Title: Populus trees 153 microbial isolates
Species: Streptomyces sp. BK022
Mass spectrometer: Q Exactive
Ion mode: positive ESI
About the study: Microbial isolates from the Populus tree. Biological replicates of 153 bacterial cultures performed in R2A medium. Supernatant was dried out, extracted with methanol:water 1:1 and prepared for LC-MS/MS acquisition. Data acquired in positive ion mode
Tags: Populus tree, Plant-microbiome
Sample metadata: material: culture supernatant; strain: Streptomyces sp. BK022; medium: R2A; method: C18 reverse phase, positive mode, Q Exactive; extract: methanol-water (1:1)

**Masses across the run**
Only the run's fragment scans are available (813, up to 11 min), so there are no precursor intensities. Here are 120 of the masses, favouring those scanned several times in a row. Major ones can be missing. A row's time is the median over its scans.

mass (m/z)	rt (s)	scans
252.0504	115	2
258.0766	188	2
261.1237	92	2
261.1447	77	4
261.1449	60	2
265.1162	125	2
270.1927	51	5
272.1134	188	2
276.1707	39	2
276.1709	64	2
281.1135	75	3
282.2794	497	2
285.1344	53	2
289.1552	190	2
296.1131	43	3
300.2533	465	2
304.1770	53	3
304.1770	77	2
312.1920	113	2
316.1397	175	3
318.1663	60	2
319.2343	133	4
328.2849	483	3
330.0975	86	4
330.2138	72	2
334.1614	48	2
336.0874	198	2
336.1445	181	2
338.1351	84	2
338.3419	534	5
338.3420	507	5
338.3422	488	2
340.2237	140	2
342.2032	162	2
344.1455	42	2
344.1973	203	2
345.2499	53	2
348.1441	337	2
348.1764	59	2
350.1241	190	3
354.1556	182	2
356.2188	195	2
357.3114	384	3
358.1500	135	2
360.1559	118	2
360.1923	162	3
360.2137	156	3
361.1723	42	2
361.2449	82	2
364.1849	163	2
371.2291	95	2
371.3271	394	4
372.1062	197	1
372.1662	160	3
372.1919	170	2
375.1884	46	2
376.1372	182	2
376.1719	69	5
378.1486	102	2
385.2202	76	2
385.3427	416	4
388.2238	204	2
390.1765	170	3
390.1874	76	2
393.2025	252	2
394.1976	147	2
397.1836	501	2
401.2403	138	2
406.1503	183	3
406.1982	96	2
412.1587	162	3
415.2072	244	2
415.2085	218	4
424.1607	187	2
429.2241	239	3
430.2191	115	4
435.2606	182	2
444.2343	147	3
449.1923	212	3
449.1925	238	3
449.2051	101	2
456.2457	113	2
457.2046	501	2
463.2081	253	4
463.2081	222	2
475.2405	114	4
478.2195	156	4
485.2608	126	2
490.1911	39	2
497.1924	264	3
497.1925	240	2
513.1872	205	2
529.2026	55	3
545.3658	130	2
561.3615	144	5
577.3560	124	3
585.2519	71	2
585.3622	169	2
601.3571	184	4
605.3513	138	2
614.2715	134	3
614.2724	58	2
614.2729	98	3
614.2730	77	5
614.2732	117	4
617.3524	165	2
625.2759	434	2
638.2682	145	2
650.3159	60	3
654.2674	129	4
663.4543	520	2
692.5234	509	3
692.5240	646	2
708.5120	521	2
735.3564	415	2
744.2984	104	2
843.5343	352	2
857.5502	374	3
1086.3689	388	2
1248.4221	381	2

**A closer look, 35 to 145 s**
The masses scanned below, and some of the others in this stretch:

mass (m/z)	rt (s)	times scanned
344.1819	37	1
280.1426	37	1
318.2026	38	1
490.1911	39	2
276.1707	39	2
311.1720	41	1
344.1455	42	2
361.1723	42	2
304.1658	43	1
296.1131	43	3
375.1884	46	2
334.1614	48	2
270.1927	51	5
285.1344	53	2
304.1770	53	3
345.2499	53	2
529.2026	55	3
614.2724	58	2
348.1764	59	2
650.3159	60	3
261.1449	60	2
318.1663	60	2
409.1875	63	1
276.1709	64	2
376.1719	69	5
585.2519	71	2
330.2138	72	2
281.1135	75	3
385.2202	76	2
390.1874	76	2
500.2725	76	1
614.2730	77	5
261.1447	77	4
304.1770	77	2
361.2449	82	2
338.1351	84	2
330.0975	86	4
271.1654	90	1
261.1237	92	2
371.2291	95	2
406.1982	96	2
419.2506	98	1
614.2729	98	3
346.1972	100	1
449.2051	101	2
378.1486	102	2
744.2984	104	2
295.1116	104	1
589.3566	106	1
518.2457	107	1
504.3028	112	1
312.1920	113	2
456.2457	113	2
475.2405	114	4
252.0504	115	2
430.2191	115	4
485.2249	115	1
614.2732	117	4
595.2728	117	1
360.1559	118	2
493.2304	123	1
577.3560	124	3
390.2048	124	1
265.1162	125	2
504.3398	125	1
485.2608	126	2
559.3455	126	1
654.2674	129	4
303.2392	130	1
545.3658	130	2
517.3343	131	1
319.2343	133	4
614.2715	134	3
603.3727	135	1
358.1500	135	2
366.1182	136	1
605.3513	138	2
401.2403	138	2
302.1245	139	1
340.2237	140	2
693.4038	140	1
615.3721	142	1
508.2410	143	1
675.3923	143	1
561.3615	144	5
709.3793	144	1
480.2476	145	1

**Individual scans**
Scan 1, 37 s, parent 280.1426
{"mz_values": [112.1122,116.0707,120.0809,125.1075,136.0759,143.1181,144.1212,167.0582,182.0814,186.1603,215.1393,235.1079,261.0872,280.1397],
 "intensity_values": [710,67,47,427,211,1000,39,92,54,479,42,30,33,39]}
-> Low-mass fragments fit 143.1181 C7H15N2O+, 136.0759 C8H10NO+, 125.1075 C7H13N2+, 116.0707 C5H10NO2+, 112.1122 C7H14N+. Commonly read as 136.0759 (tyrosine immonium), though other structures fit. Formula candidates: C11H23ClN3O3+ 0.15.

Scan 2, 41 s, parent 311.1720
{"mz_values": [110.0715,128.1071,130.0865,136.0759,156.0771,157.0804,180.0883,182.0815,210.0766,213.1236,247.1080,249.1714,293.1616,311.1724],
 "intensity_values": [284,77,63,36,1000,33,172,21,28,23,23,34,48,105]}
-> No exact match. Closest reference: a known compound, CCCCC(=O)NC(Cc1c[nH]cn1)C(=O)O ([M+H]+ 240.1343), shifted by +71.0371 (+C3H5NO). Formula C14H22N4O4, [M+H]+. The formula is firmer than the structure.
Peak formulas, by exact mass: 110.0715 C5H8N3+; 128.1071 C7H14NO+; 136.0759 C8H10NO+; 156.0771 C6H10N3O2+; 182.0815 C9H12NO3+; 293.1616 C14H21N4O3+; 311.1724 C14H23N4O4+ (precursor)

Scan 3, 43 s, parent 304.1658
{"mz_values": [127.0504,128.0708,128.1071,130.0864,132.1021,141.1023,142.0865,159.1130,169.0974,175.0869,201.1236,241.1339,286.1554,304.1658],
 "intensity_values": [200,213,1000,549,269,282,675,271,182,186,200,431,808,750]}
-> Likely formula C16H21N3O3 ([M+H]+, ion C16H22N3O3+).
Peak formulas, by exact mass: 127.0504 C5H7N2O2+; 128.0708 C6H10NO2+; 128.1071 C7H14NO+; 130.0864 C6H12NO2+; 132.1021 C6H14NO2+; 141.1023 C7H13N2O+; 142.0865 C7H12NO2+; 159.1130 C7H15N2O2+; 169.0974 C8H13N2O2+; 175.0869 C10H11N2O+; 201.1236 C9H17N2O3+; 241.1339 C15H17N2O+; 286.1554 C16H20N3O2+; 304.1658 C16H22N3O3+ (precursor)

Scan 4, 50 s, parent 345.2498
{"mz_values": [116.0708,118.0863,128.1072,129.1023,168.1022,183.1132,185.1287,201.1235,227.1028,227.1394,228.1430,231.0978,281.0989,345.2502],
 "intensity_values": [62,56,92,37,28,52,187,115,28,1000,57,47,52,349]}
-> Likely formula C16H32N4O4 ([M+H]+, ion C16H33N4O4+).
Candidates for C16H32N4O4 [M+H]+, with the chance of each: 0.19 CC(=O)NCCCCCNC(=O)CCC(=O)N(O)CCCCCN (in silico); 0.81 something else
Peak formulas, by exact mass: 116.0708 C5H10NO2+; 118.0863 C5H12NO2+; 128.1072 C7H14NO+; 183.1132 C9H15N2O2+; 185.1287 C9H17N2O2+; 201.1235 C9H17N2O3+; 227.1394 C11H19N2O3+; 345.2502 C16H33N4O4+ (precursor)

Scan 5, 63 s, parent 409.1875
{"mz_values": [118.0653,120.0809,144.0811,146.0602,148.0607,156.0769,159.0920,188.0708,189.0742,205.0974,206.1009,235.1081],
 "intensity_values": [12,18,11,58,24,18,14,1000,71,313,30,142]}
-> Ion formula C22H25N4O4+; adduct and structure open. Likely class: Indoles and derivatives.
Peak formulas, by exact mass: 146.0602 C9H8NO+; 188.0708 C11H10NO2+; 205.0974 C11H13N2O2+; 235.1081 C12H15N2O3+

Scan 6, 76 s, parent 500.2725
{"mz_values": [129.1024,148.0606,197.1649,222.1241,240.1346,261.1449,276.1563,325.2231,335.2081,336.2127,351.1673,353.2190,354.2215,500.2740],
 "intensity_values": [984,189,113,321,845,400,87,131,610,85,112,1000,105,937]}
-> Likely formula C22H37N5O8 ([M+H]+, ion C22H38N5O8+). Likely class: Polypeptides.
Peak formulas, by exact mass: 129.1024 C6H13N2O+; 148.0606 C5H10NO4+; 197.1649 C11H21N2O+; 222.1241 C11H16N3O2+; 240.1346 C11H18N3O3+; 261.1449 C11H21N2O5+; 276.1563 C11H22N3O5+; 335.2081 C17H27N4O3+; 351.1673 C16H23N4O5+; 353.2190 C17H29N4O4+; 500.2740 C22H38N5O8+ (precursor)

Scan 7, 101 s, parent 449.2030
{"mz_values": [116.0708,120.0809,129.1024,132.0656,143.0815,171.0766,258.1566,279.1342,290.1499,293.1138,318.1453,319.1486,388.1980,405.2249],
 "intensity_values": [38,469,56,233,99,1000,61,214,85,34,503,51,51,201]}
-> Likely formula C21H28N4O7 ([M+H]+, ion C21H29N4O7+). Likely class: Carboxylic acids and derivatives.
Peak formulas, by exact mass: 120.0809 C8H10N+; 129.1024 C6H13N2O+; 132.0656 C5H10NO3+; 143.0815 C6H11N2O2+; 171.0766 C7H11N2O3+; 279.1342 C14H19N2O4+; 290.1499 C15H20N3O3+; 318.1453 C16H20N3O4+

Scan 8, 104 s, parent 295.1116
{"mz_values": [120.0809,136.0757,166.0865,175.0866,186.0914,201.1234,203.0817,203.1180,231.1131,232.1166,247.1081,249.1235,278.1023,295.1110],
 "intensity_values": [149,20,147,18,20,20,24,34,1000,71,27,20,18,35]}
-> Ion formula probably C14H19N2O3S+.
Peak formulas, by exact mass: 120.0809 C8H10N+; 166.0865 C9H12NO2+; 231.1131 C13H15N2O2+; 295.1110 C14H19N2O3S+ (precursor)

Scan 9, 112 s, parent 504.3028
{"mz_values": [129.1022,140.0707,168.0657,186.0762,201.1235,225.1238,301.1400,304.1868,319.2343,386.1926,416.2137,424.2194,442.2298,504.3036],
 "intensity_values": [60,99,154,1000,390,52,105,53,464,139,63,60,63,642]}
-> Ion formula probably C22H42N5O8+. Another ion of the same compound would help confirm this.
Peak formulas, by exact mass: 129.1022 C6H13N2O+; 140.0707 C7H10NO2+; 168.0657 C8H10NO3+; 186.0762 C8H12NO4+; 201.1235 C9H17N2O3+; 225.1238 C11H17N2O3+; 301.1400 C13H21N2O6+; 304.1868 C13H26N3O5+; 319.2343 C14H31N4O4+; 386.1926 C17H28N3O7+; 416.2137 C17H30N5O7+; 424.2194 C19H30N5O6+; 442.2298 C19H32N5O7+; 504.3036 C22H42N5O8+ (precursor)

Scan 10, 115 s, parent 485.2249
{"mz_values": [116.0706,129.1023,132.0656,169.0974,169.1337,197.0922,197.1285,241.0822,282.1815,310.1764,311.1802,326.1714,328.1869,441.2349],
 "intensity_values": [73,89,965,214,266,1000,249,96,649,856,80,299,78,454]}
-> Mass differences fit CO2 to 441.2349. Low-mass fragments fit 169.1337 C9H17N2O+, 169.0974 C8H13N2O2+, 132.0656 C5H10NO3+, 129.1023 C6H13N2O+, 116.0706 C5H10NO2+. Formula candidates: C21H33N4O9+ 0.43.

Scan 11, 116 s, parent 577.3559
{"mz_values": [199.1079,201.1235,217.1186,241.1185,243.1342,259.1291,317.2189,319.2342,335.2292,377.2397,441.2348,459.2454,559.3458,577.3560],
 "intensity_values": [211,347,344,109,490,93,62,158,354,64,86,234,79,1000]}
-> Likely formula C25H48N6O9 ([M+H]+, ion C25H49N6O9+). Likely class: Fatty Acyls.
Peak formulas, by exact mass: 199.1079 C9H15N2O3+; 201.1235 C9H17N2O3+; 217.1186 C9H17N2O4+; 241.1185 C11H17N2O4+; 243.1342 C11H19N2O4+; 259.1291 C11H19N2O5+; 317.2189 C14H29N4O4+; 319.2342 C14H31N4O4+; 335.2292 C14H31N4O5+; 377.2397 C16H33N4O6+; 459.2454 C20H35N4O8+; 559.3458 C25H47N6O8+; 577.3560 C25H49N6O9+ (precursor)

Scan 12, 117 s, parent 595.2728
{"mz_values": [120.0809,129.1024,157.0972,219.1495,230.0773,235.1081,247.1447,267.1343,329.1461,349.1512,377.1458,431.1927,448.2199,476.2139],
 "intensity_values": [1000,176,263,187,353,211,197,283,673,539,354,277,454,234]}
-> Likely formula C26H38N6O10 ([M+H]+, ion C26H39N6O10+).
Candidates for C26H38N6O10 [M+H]+, with the chance of each: 0.10 CC(C)C(N)C(=O)NC(CC(=O)O)C(=O)NCC(=O)NCC(=O)NC(Cc1ccccc1)C(=O)NC(C(=O)O)C(C)O (in silico); 0.90 something else
Peak formulas, by exact mass: 120.0809 C8H10N+; 129.1024 C6H13N2O+; 157.0972 C7H13N2O2+; 219.1495 C13H19N2O+; 230.0773 C8H12N3O5+; 235.1081 C12H15N2O3+; 247.1447 C14H19N2O2+; 267.1343 C13H19N2O4+; 329.1461 C13H21N4O6+; 349.1512 C16H21N4O5+; 448.2199 C21H30N5O6+; 476.2139 C22H30N5O7+

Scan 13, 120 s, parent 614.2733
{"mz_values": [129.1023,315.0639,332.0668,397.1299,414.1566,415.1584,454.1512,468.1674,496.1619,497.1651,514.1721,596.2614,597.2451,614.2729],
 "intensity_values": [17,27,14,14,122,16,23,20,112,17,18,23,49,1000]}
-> Low-mass fragments fit 129.1023 C6H13N2O+. Formula candidates: C32H36N7O6+ 0.18.

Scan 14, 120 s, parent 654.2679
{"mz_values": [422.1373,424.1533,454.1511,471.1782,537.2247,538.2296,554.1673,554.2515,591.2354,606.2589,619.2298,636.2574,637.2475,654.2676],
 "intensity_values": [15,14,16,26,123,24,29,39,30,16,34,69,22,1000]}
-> Mass differences fit H2O to 636.2574, H2O + NH3 to 619.2298.

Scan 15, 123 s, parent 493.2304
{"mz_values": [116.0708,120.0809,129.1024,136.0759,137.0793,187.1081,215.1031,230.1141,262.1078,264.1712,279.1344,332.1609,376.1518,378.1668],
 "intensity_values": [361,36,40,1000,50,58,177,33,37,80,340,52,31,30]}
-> Likely formula C23H32N4O8 ([M+H]+, ion C23H33N4O8+).
Peak formulas, by exact mass: 116.0708 C5H10NO2+; 136.0759 C8H10NO+; 187.1081 C8H15N2O3+; 215.1031 C9H15N2O4+; 264.1712 C14H22N3O2+; 279.1344 C14H19N2O4+; 332.1609 C17H22N3O4+

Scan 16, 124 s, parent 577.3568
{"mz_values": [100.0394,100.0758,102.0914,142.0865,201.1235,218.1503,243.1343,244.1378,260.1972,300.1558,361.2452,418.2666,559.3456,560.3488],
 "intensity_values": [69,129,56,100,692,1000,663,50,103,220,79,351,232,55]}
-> Tentatively CC(=O)N(O)CCCCCNC(=O)CCC(=O)N(O)CCCCCNC(=O)CCC(=O)NCCCCCN(O)O or a related isomer (C25H48N6O9, [M+H]+). Likely class: Fatty Acyls.
Peak formulas, by exact mass: 100.0394 C4H6NO2+; 100.0758 C5H10NO+; 102.0914 C5H12NO+; 142.0865 C7H12NO2+; 201.1235 C9H17N2O3+; 218.1503 C9H20N3O3+; 243.1343 C11H19N2O4+; 260.1972 C12H26N3O3+; 300.1558 C13H22N3O5+; 361.2452 C16H33N4O5+; 418.2666 C18H36N5O6+; 559.3456 C25H47N6O8+

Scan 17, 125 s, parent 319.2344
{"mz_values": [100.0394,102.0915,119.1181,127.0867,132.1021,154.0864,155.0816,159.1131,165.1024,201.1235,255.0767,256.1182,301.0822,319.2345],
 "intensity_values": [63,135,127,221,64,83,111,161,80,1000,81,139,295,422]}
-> Ion formula probably C14H31N4O4+.
Peak formulas, by exact mass: 100.0394 C4H6NO2+; 102.0915 C5H12NO+; 119.1181 C5H15N2O+; 127.0867 C6H11N2O+; 132.1021 C6H14NO2+; 154.0864 C8H12NO2+; 155.0816 C7H11N2O2+; 159.1131 C7H15N2O2+; 165.1024 C9H13N2O+; 201.1235 C9H17N2O3+; 319.2345 C14H31N4O4+ (precursor)

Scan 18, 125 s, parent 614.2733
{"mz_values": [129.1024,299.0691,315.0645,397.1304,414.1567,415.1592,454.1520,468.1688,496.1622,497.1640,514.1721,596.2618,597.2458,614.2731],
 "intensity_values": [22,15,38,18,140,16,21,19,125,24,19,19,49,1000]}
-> Mass differences fit NH3 to 597.2458, H2O to 596.2618. Low-mass fragments fit 129.1024 C6H13N2O+. Formula candidates: C32H36N7O6+ 0.19.

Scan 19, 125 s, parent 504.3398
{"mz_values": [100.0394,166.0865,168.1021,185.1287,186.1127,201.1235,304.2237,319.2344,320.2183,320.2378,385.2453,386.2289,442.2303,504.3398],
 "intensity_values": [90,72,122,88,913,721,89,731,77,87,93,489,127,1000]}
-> Likely formula C23H45N5O7 ([M+H]+, ion C23H46N5O7+). Likely class: Fatty Acyls.
Candidates for C23H45N5O7 [M+H]+, with the chance of each: 0.16 NCCCCCN(O)C(=O)CCC(=O)NCCCCCN(O)C(=O)CCC(=O)NCCCCCO (in silico); 0.84 something else
Peak formulas, by exact mass: 100.0394 C4H6NO2+; 166.0865 C9H12NO2+; 168.1021 C9H14NO2+; 185.1287 C9H17N2O2+; 186.1127 C9H16NO3+; 201.1235 C9H17N2O3+; 304.2237 C14H30N3O4+; 319.2344 C14H31N4O4+; 320.2183 C14H30N3O5+; 385.2453 C18H33N4O5+; 386.2289 C18H32N3O6+; 504.3398 C23H46N5O7+ (precursor)

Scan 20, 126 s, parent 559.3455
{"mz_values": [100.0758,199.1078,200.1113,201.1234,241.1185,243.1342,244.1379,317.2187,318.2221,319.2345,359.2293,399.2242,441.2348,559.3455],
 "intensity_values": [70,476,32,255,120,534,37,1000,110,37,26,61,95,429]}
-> Comes out with scan 16, and together they fit one molecule, C25H48N6O9, as [M+H]+ there and [M+H-H2O]+ here. From this scan alone: [M+H]+ of C25H46N6O8; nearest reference O=CNCCCCNC(=O)CCC(=O)NCCCCCN(O)C(=O)CCC(=O)NCCCCCN(O)C(C)=O, or a close isomer.
Peak formulas, by exact mass: 241.1185 C11H17N2O4+; 243.1342 C11H19N2O4+; 317.2187 C14H29N4O4+; 319.2345 C14H31N4O4+; 359.2293 C16H31N4O5+; 399.2242 C18H31N4O6+; 441.2348 C20H33N4O7+; 559.3455 C25H47N6O8+ (precursor)

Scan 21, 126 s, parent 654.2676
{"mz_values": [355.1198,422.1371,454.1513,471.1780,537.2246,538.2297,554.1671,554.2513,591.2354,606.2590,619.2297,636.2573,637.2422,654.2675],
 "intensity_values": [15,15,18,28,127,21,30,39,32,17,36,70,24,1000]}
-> Mass differences fit NH3 to 637.2422, H2O to 636.2573, H2O + NH3 to 619.2297. Formula candidates: C34H44N3O6S2+ 0.09.

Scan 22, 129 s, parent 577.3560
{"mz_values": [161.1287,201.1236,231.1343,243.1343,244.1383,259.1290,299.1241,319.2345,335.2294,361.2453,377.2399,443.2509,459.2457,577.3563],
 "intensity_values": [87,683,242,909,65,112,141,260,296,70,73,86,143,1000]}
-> Tentatively CC(=O)N(O)CCCCCNC(=O)CCC(=O)N(O)CCCCCNC(=O)CCC(=O)NCCCCCN(O)O or a related isomer (C25H48N6O9, [M+H]+). Likely class: Fatty Acyls.
Candidates for C25H48N6O9 [M+H]+, with the chance of each: 0.07 CC(=O)N(O)CCCCCNC(=O)CCC(=O)N(O)CCCCCNC(=O)CCC(=O)N(O)CCCC(O)CN (in silico); 0.07 CC(=O)N(O)CCCCCNC(=O)CCC(=O)N(O)CCCCCNC(=O)CCC(=O)NCCCCCN(O)O; 0.03 CC(=O)N(O)CCCCCNC(=O)CCC(=O)N(O)CCCCCNC(=O)C(O)CC(=O)N(O)CCCCCN (in silico); 0.83 something else
Peak formulas, by exact mass: 161.1287 C7H17N2O2+; 201.1236 C9H17N2O3+; 231.1343 C10H19N2O4+; 243.1343 C11H19N2O4+; 259.1290 C11H19N2O5+; 299.1241 C13H19N2O6+; 319.2345 C14H31N4O4+; 335.2294 C14H31N4O5+; 361.2453 C16H33N4O5+; 377.2399 C16H33N4O6+; 443.2509 C20H35N4O7+; 459.2457 C20H35N4O8+; 577.3563 C25H49N6O9+ (precursor)

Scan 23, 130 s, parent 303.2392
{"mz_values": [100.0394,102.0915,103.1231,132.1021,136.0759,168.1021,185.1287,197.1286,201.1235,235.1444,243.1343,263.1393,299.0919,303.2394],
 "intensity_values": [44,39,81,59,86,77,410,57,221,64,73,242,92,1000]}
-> Likely formula C14H30N4O3 ([M+H]+, ion C14H31N4O3+).
Candidates for C14H30N4O3 [M+H]+, with the chance of each: 0.21 NCCCCCNC(=O)CCC(=O)N(O)CCCCCN (in silico); 0.79 something else
Peak formulas, by exact mass: 100.0394 C4H6NO2+; 102.0915 C5H12NO+; 103.1231 C5H15N2+; 132.1021 C6H14NO2+; 136.0759 C8H10NO+; 185.1287 C9H17N2O2+; 201.1235 C9H17N2O3+; 303.2394 C14H31N4O3+ (precursor)

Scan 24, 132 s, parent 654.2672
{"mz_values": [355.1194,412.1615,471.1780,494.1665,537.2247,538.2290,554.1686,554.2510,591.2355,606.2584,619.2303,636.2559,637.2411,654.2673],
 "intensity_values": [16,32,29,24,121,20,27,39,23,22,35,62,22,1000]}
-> Mass differences fit NH3 to 637.2411, H2O to 636.2559, H2O + NH3 to 619.2303. Formula candidates: C33H40N3O11+ 0.29; C34H44N3O6S2+ 0.16.

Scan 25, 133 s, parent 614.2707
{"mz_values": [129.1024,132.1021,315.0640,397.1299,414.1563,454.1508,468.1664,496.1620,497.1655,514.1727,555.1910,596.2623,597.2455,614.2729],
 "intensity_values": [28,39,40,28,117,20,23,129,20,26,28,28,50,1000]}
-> Formula only (level 4): C30H37F2N7O3S, [M+H]+.
Peak formulas, by exact mass: 129.1024 C6H13N2O+; 132.1021 C6H14NO2+; 397.1299 C21H19F2N4S+; 454.1508 C23H22F2N5OS+; 496.1620 C25H24F2N5O2S+; 514.1727 C25H26F2N5O3S+; 596.2623 C30H36F2N7O2S+; 597.2455 C30H35F2N6O3S+; 614.2729 C30H38F2N7O3S+ (precursor)

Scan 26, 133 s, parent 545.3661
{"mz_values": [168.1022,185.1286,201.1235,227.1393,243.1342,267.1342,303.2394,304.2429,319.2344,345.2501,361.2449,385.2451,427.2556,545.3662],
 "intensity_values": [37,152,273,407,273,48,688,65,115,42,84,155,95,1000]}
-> Likely formula C25H48N6O7 ([M+H]+, ion C25H49N6O7+). Likely class: Fatty Acyls.
Candidates for C25H48N6O7 [M+H]+, with the chance of each: 0.15 CC(=O)N(O)CCCCCNC(=O)CCC(=O)N(O)CCCCCNC(=O)CCC(=O)NCCCCCN; 0.08 CC(=O)NCCCCCNC(=O)CCC(=O)N(O)CCCCCNC(=O)CCC(=O)N(O)CCCCCN; 0.05 CC(=O)N(O)CCCCCNC(=O)CCC(=O)NCCCCCNC(=O)CCC(=O)N(O)CCCCCN; 0.72 something else
Peak formulas, by exact mass: 168.1022 C9H14NO2+; 185.1286 C9H17N2O2+; 201.1235 C9H17N2O3+; 227.1393 C11H19N2O3+; 243.1342 C11H19N2O4+; 267.1342 C13H19N2O4+; 303.2394 C14H31N4O3+; 319.2344 C14H31N4O4+; 345.2501 C16H33N4O4+; 361.2449 C16H33N4O5+; 385.2451 C18H33N4O5+; 427.2556 C20H35N4O6+; 545.3662 C25H49N6O7+ (precursor)

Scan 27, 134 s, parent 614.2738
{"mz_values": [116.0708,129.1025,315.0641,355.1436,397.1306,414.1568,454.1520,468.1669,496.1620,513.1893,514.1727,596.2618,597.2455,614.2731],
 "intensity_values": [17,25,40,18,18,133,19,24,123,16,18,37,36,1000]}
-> Low-mass fragments fit 129.1025 C6H13N2O+, 116.0708 C5H10NO2+.

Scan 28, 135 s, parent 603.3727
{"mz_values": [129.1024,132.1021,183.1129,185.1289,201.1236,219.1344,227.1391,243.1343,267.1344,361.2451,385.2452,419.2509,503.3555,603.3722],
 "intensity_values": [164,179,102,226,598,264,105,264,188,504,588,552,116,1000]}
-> Likely formula C27H50N6O9 ([M+H]+, ion C27H51N6O9+).
Candidates for C27H50N6O9 [M+H]+, with the chance of each: 0.12 NCCCCCNC(=O)CCC(=O)N(O)CCCCCNC(=O)CCC(=O)N(O)CCCCCNC(=O)CCC(=O)O (in silico); 0.88 something else
Peak formulas, by exact mass: 129.1024 C6H13N2O+; 132.1021 C6H14NO2+; 183.1129 C9H15N2O2+; 185.1289 C9H17N2O2+; 201.1236 C9H17N2O3+; 219.1344 C9H19N2O4+; 227.1391 C11H19N2O3+; 243.1343 C11H19N2O4+; 267.1344 C13H19N2O4+; 361.2451 C16H33N4O5+; 385.2452 C18H33N4O5+; 419.2509 C18H35N4O7+; 503.3555 C23H47N6O6+; 603.3722 C27H51N6O9+ (precursor)

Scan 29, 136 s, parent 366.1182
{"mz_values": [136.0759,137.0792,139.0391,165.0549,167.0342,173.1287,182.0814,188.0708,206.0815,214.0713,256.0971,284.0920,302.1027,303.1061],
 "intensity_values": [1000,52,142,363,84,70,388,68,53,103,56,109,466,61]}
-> Ion formula C17H20NO8+; adduct and structure open. Likely class: Carboxylic acids and derivatives.
Peak formulas, by exact mass: 136.0759 C8H10NO+; 139.0391 C7H7O3+; 165.0549 C9H9O3+; 167.0342 C8H7O4+; 182.0814 C9H12NO3+; 188.0708 C11H10NO2+; 206.0815 C11H12NO3+; 214.0713 C9H12NO5+; 256.0971 C15H14NO3+; 284.0920 C16H14NO4+; 302.1027 C16H16NO5+

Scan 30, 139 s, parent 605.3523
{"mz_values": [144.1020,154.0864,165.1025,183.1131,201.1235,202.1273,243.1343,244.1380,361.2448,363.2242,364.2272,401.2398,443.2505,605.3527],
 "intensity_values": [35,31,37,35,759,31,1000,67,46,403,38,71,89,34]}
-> Likely formula C26H48N6O10 ([M+H]+, ion C26H49N6O10+). Likely class: Fatty Acyls.
Candidates for C26H48N6O10 [M+H]+, with the chance of each: 0.11 CC(=O)N(O)CCCCCNC(=O)CCC(=O)N(O)CCCCCNC(=O)CCC(=O)N(O)CCCCCNC(=O)O; 0.89 something else
Peak formulas, by exact mass: 201.1235 C9H17N2O3+; 243.1343 C11H19N2O4+; 361.2448 C16H33N4O5+; 363.2242 C15H31N4O6+; 443.2505 C20H35N4O7+; 605.3527 C26H49N6O10+ (precursor)

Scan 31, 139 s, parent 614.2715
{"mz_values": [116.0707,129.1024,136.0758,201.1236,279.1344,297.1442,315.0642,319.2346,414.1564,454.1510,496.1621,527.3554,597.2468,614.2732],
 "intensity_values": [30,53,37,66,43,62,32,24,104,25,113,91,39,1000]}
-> Low-mass fragments fit 136.0758 C8H10NO+, 129.1024 C6H13N2O+, 116.0707 C5H10NO2+. Commonly read as 136.0758 (tyrosine immonium), though other structures fit.

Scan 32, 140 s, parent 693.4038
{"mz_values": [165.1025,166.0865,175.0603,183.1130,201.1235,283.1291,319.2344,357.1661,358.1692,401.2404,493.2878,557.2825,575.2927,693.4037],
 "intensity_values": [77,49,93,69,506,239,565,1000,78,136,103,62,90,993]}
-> Likely formula C30H56N6O12 ([M+H]+, ion C30H57N6O12+). Likely class: Fatty Acyls.
Candidates for C30H56N6O12 [M+H]+, with the chance of each: 0.12 NCCCCCN(O)C(=O)CCC(=O)NCCCCCN(O)C(=O)CCC(=O)NCCCCCN(O)C(=O)CCC(=O)OCC(O)CO (in silico); 0.88 something else
Peak formulas, by exact mass: 165.1025 C9H13N2O+; 166.0865 C9H12NO2+; 175.0603 C7H11O5+; 183.1130 C9H15N2O2+; 201.1235 C9H17N2O3+; 283.1291 C13H19N2O5+; 319.2344 C14H31N4O4+; 357.1661 C16H25N2O7+; 401.2404 C18H33N4O6+; 493.2878 C21H41N4O9+; 575.2927 C25H43N4O11+; 693.4037 C30H57N6O12+ (precursor)

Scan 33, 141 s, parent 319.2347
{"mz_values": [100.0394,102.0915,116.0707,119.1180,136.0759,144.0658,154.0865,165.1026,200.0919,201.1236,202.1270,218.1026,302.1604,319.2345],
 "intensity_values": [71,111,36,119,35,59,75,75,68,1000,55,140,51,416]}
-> Likely formula C14H30N4O4 ([M+H]+, ion C14H31N4O4+).
Candidates for C14H30N4O4 [M+H]+, with the chance of each: 0.15 NCCCCCN(O)C(=O)CCC(=O)NCCCCCNO (in silico); 0.06 NCCCCCN(O)C(=O)CCC(=O)N(O)CCCCCN (in silico); 0.79 something else
Peak formulas, by exact mass: 100.0394 C4H6NO2+; 102.0915 C5H12NO+; 119.1180 C5H15N2O+; 144.0658 C6H10NO3+; 154.0865 C8H12NO2+; 165.1026 C9H13N2O+; 201.1236 C9H17N2O3+; 319.2345 C14H31N4O4+ (precursor)

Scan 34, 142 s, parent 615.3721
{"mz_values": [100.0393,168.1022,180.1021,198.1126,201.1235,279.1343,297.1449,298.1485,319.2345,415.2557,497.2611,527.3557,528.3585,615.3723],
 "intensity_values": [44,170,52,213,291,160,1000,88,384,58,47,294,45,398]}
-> Ion formula C28H51N6O9+; adduct and structure open. Another ion of the same compound would help confirm this.
Peak formulas, by exact mass: 100.0393 C4H6NO2+; 168.1022 C9H14NO2+; 180.1021 C10H14NO2+; 198.1126 C10H16NO3+; 201.1235 C9H17N2O3+; 279.1343 C14H19N2O4+; 297.1449 C14H21N2O5+; 319.2345 C14H31N4O4+; 415.2557 C19H35N4O6+; 497.2611 C23H37N4O8+; 527.3557 C25H47N6O6+; 615.3723 C28H51N6O9+ (precursor)

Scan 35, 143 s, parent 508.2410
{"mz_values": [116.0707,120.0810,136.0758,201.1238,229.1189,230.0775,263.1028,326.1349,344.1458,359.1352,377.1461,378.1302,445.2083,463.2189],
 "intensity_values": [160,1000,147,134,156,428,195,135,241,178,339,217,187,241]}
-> Likely formula C23H33N5O8 ([M+H]+, ion C23H34N5O8+). Likely class: Polypeptides.
Peak formulas, by exact mass: 116.0707 C5H10NO2+; 120.0810 C8H10N+; 136.0758 C8H10NO+; 201.1238 C9H17N2O3+; 229.1189 C10H17N2O4+; 230.0775 C8H12N3O5+; 263.1028 C13H15N2O4+; 326.1349 C14H20N3O6+; 344.1458 C14H22N3O7+; 359.1352 C17H19N4O5+; 377.1461 C17H21N4O6+; 378.1302 C17H20N3O7+; 445.2083 C22H29N4O6+; 463.2189 C22H31N4O7+

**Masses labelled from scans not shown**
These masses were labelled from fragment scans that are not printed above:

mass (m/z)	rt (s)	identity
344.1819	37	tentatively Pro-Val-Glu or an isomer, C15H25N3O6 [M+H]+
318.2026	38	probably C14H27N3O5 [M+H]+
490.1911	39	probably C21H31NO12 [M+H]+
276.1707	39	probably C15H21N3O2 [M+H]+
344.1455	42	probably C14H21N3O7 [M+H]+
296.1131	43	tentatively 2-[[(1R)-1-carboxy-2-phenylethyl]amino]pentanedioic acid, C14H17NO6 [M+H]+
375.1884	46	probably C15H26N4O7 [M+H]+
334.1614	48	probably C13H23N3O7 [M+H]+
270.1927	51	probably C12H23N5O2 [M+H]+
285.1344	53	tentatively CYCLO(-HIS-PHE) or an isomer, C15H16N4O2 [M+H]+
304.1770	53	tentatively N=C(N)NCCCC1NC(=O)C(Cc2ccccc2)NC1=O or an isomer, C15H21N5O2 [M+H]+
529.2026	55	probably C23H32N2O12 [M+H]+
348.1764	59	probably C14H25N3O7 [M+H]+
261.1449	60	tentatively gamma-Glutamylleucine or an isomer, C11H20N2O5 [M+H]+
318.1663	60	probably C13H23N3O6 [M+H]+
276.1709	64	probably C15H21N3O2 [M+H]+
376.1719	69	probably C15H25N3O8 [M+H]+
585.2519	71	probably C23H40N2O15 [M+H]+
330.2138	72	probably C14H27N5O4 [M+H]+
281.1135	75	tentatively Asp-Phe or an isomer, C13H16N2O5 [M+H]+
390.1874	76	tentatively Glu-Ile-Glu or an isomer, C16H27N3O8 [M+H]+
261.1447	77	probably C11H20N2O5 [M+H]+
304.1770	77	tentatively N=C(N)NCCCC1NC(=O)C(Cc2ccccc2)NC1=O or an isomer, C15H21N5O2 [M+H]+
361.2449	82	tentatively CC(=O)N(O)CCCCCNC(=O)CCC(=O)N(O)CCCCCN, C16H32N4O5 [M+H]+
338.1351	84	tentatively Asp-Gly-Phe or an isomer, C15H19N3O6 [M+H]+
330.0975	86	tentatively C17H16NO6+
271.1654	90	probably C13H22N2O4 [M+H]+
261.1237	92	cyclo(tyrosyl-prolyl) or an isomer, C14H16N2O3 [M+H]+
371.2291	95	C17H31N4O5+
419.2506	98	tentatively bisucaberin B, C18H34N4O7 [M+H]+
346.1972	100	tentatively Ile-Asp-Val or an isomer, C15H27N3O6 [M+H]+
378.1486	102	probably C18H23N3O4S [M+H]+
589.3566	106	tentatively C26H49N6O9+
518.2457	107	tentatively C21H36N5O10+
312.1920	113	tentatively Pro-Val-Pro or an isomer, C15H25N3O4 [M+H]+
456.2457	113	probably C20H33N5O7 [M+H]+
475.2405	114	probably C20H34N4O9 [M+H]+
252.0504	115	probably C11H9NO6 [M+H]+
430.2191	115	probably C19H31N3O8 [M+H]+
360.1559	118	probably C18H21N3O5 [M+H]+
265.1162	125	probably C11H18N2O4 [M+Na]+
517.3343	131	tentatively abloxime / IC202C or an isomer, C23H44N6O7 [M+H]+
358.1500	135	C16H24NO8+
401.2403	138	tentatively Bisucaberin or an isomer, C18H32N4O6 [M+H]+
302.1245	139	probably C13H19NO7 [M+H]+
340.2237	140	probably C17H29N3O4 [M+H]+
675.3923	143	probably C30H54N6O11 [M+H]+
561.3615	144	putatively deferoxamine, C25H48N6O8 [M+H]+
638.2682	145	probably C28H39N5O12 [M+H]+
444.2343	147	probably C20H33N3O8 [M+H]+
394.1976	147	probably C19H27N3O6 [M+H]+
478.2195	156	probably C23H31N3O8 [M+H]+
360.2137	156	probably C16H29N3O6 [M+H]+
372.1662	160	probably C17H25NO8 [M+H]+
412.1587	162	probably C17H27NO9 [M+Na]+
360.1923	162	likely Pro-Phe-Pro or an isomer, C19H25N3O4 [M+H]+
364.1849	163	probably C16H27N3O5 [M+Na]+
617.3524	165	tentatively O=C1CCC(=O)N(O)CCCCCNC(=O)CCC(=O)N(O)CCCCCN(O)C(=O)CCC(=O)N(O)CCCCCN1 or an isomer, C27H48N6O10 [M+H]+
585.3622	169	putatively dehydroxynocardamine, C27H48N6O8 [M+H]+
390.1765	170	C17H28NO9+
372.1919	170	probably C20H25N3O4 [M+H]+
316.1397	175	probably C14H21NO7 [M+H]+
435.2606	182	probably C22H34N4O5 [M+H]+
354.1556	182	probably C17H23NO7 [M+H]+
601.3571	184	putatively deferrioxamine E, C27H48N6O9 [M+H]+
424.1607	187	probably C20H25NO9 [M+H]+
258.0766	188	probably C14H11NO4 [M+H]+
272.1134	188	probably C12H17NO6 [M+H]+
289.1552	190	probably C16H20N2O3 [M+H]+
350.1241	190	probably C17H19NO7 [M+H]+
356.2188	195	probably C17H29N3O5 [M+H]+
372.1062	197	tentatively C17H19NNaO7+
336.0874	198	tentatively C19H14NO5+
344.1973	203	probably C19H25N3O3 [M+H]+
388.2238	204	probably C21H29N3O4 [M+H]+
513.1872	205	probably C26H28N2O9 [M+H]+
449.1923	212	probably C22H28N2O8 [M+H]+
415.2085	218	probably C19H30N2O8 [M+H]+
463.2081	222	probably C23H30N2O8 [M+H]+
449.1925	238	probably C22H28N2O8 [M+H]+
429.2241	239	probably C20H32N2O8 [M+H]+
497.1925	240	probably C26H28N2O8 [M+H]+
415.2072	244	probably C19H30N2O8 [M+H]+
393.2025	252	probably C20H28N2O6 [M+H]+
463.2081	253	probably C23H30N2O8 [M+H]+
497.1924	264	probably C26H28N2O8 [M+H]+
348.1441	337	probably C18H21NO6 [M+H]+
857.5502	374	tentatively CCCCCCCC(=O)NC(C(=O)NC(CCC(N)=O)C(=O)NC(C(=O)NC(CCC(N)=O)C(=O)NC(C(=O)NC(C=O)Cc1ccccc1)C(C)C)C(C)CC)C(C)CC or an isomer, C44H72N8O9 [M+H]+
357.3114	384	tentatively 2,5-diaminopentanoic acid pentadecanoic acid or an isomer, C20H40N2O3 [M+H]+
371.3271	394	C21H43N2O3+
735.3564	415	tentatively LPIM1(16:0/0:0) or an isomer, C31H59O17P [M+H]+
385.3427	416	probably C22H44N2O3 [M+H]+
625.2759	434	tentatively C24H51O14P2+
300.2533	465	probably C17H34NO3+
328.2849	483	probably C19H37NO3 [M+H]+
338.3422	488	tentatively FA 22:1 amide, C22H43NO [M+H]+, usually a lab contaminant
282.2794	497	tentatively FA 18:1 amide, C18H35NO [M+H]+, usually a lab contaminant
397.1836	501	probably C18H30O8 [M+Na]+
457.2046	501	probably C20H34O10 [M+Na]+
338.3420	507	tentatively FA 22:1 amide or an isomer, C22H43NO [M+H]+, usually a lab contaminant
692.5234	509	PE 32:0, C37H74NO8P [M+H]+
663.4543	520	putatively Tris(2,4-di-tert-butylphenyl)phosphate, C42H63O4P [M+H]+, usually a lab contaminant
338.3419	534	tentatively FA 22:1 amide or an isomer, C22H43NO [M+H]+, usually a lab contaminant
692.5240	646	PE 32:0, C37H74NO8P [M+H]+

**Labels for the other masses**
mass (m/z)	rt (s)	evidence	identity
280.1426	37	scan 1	unlabelled
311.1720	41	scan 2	probably C14H22N4O4 [M+H]+
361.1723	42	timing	probably [M+NH4]+ of the molecule that gives 344.1455 (C14H21N3O7)
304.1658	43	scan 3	probably C16H21N3O3 [M+H]+
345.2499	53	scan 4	probably C16H32N4O4 [M+H]+
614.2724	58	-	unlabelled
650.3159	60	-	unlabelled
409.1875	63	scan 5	C22H25N4O4+
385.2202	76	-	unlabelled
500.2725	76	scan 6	probably C22H37N5O8 [M+H]+
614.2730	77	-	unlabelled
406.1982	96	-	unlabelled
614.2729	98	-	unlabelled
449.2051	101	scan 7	probably C21H28N4O7 [M+H]+
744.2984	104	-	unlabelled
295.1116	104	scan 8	tentatively C14H19N2O3S+
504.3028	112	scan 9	tentatively C22H42N5O8+
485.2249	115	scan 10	unlabelled
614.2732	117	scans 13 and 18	unlabelled
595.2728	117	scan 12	probably C26H38N6O10 [M+H]+
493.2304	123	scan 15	probably C23H32N4O8 [M+H]+
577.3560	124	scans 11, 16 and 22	tentatively CC(=O)N(O)CCCCCNC(=O)CCC(=O)N(O)CCCCCNC(=O)CCC(=O)NCCCCCN(O)O or an isomer, C25H48N6O9 [M+H]+
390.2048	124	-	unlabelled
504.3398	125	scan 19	probably C23H45N5O7 [M+H]+
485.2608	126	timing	probably [2M+H]+ of the molecule that gives 265.1162 (C11H18N2O4)
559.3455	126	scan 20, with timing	tentatively CC(=O)N(O)CCCCCNC(=O)CCC(=O)N(O)CCCCCNC(=O)CCC(=O)NCCCCNC=O or an isomer, C25H46N6O8 [M+H]+, though it may just be [M+H-H2O]+ of the molecule that gives 577.3560 (C25H48N6O9)
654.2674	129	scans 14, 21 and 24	unlabelled
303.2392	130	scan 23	probably C14H30N4O3 [M+H]+
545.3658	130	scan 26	probably C25H48N6O7 [M+H]+
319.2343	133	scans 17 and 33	probably C14H30N4O4 [M+H]+
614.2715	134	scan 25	probably C30H37F2N7O3S [M+H]+
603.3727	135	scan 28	probably C27H50N6O9 [M+H]+
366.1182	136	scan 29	C17H20NO8+
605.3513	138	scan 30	probably C26H48N6O10 [M+H]+
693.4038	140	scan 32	probably C30H56N6O12 [M+H]+
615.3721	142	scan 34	probably C28H51N6O9+
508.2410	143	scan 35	probably C23H33N5O8 [M+H]+
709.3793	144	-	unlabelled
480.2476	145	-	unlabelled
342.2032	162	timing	probably [M+H]+ of the molecule that gives 364.1849 (C16H27N3O5)
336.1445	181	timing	probably [M+H-H2O]+ of the molecule that gives 354.1556 (C17H23NO7)
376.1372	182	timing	probably [M+Na]+ of the molecule that gives 354.1556 (C17H23NO7)
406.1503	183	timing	probably [M+H-H2O]+ of the molecule that gives 424.1607 (C20H25NO9)
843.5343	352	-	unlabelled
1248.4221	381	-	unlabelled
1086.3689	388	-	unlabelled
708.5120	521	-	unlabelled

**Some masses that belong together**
- At 42 s, 2 masses probably come from one molecule, C14H21N3O7: 344.1455 [M+H]+ and 361.1723 [M+NH4]+.
- At 125 s, 2 masses probably come from one molecule, C11H18N2O4: 265.1162 [M+Na]+ and 485.2608 [2M+H]+.
- At 163 s, 2 masses probably come from one molecule, C16H27N3O5: 364.1849 [M+Na]+ and 342.2032 [M+H]+.
- At 182 s, 3 masses probably come from one molecule, C17H23NO7: 354.1556 [M+H]+, 376.1372 [M+Na]+ and 336.1445 [M+H-H2O]+.
- At 187 s, 2 masses probably come from one molecule, C20H25NO9: 424.1607 [M+H]+ and 406.1503 [M+H-H2O]+.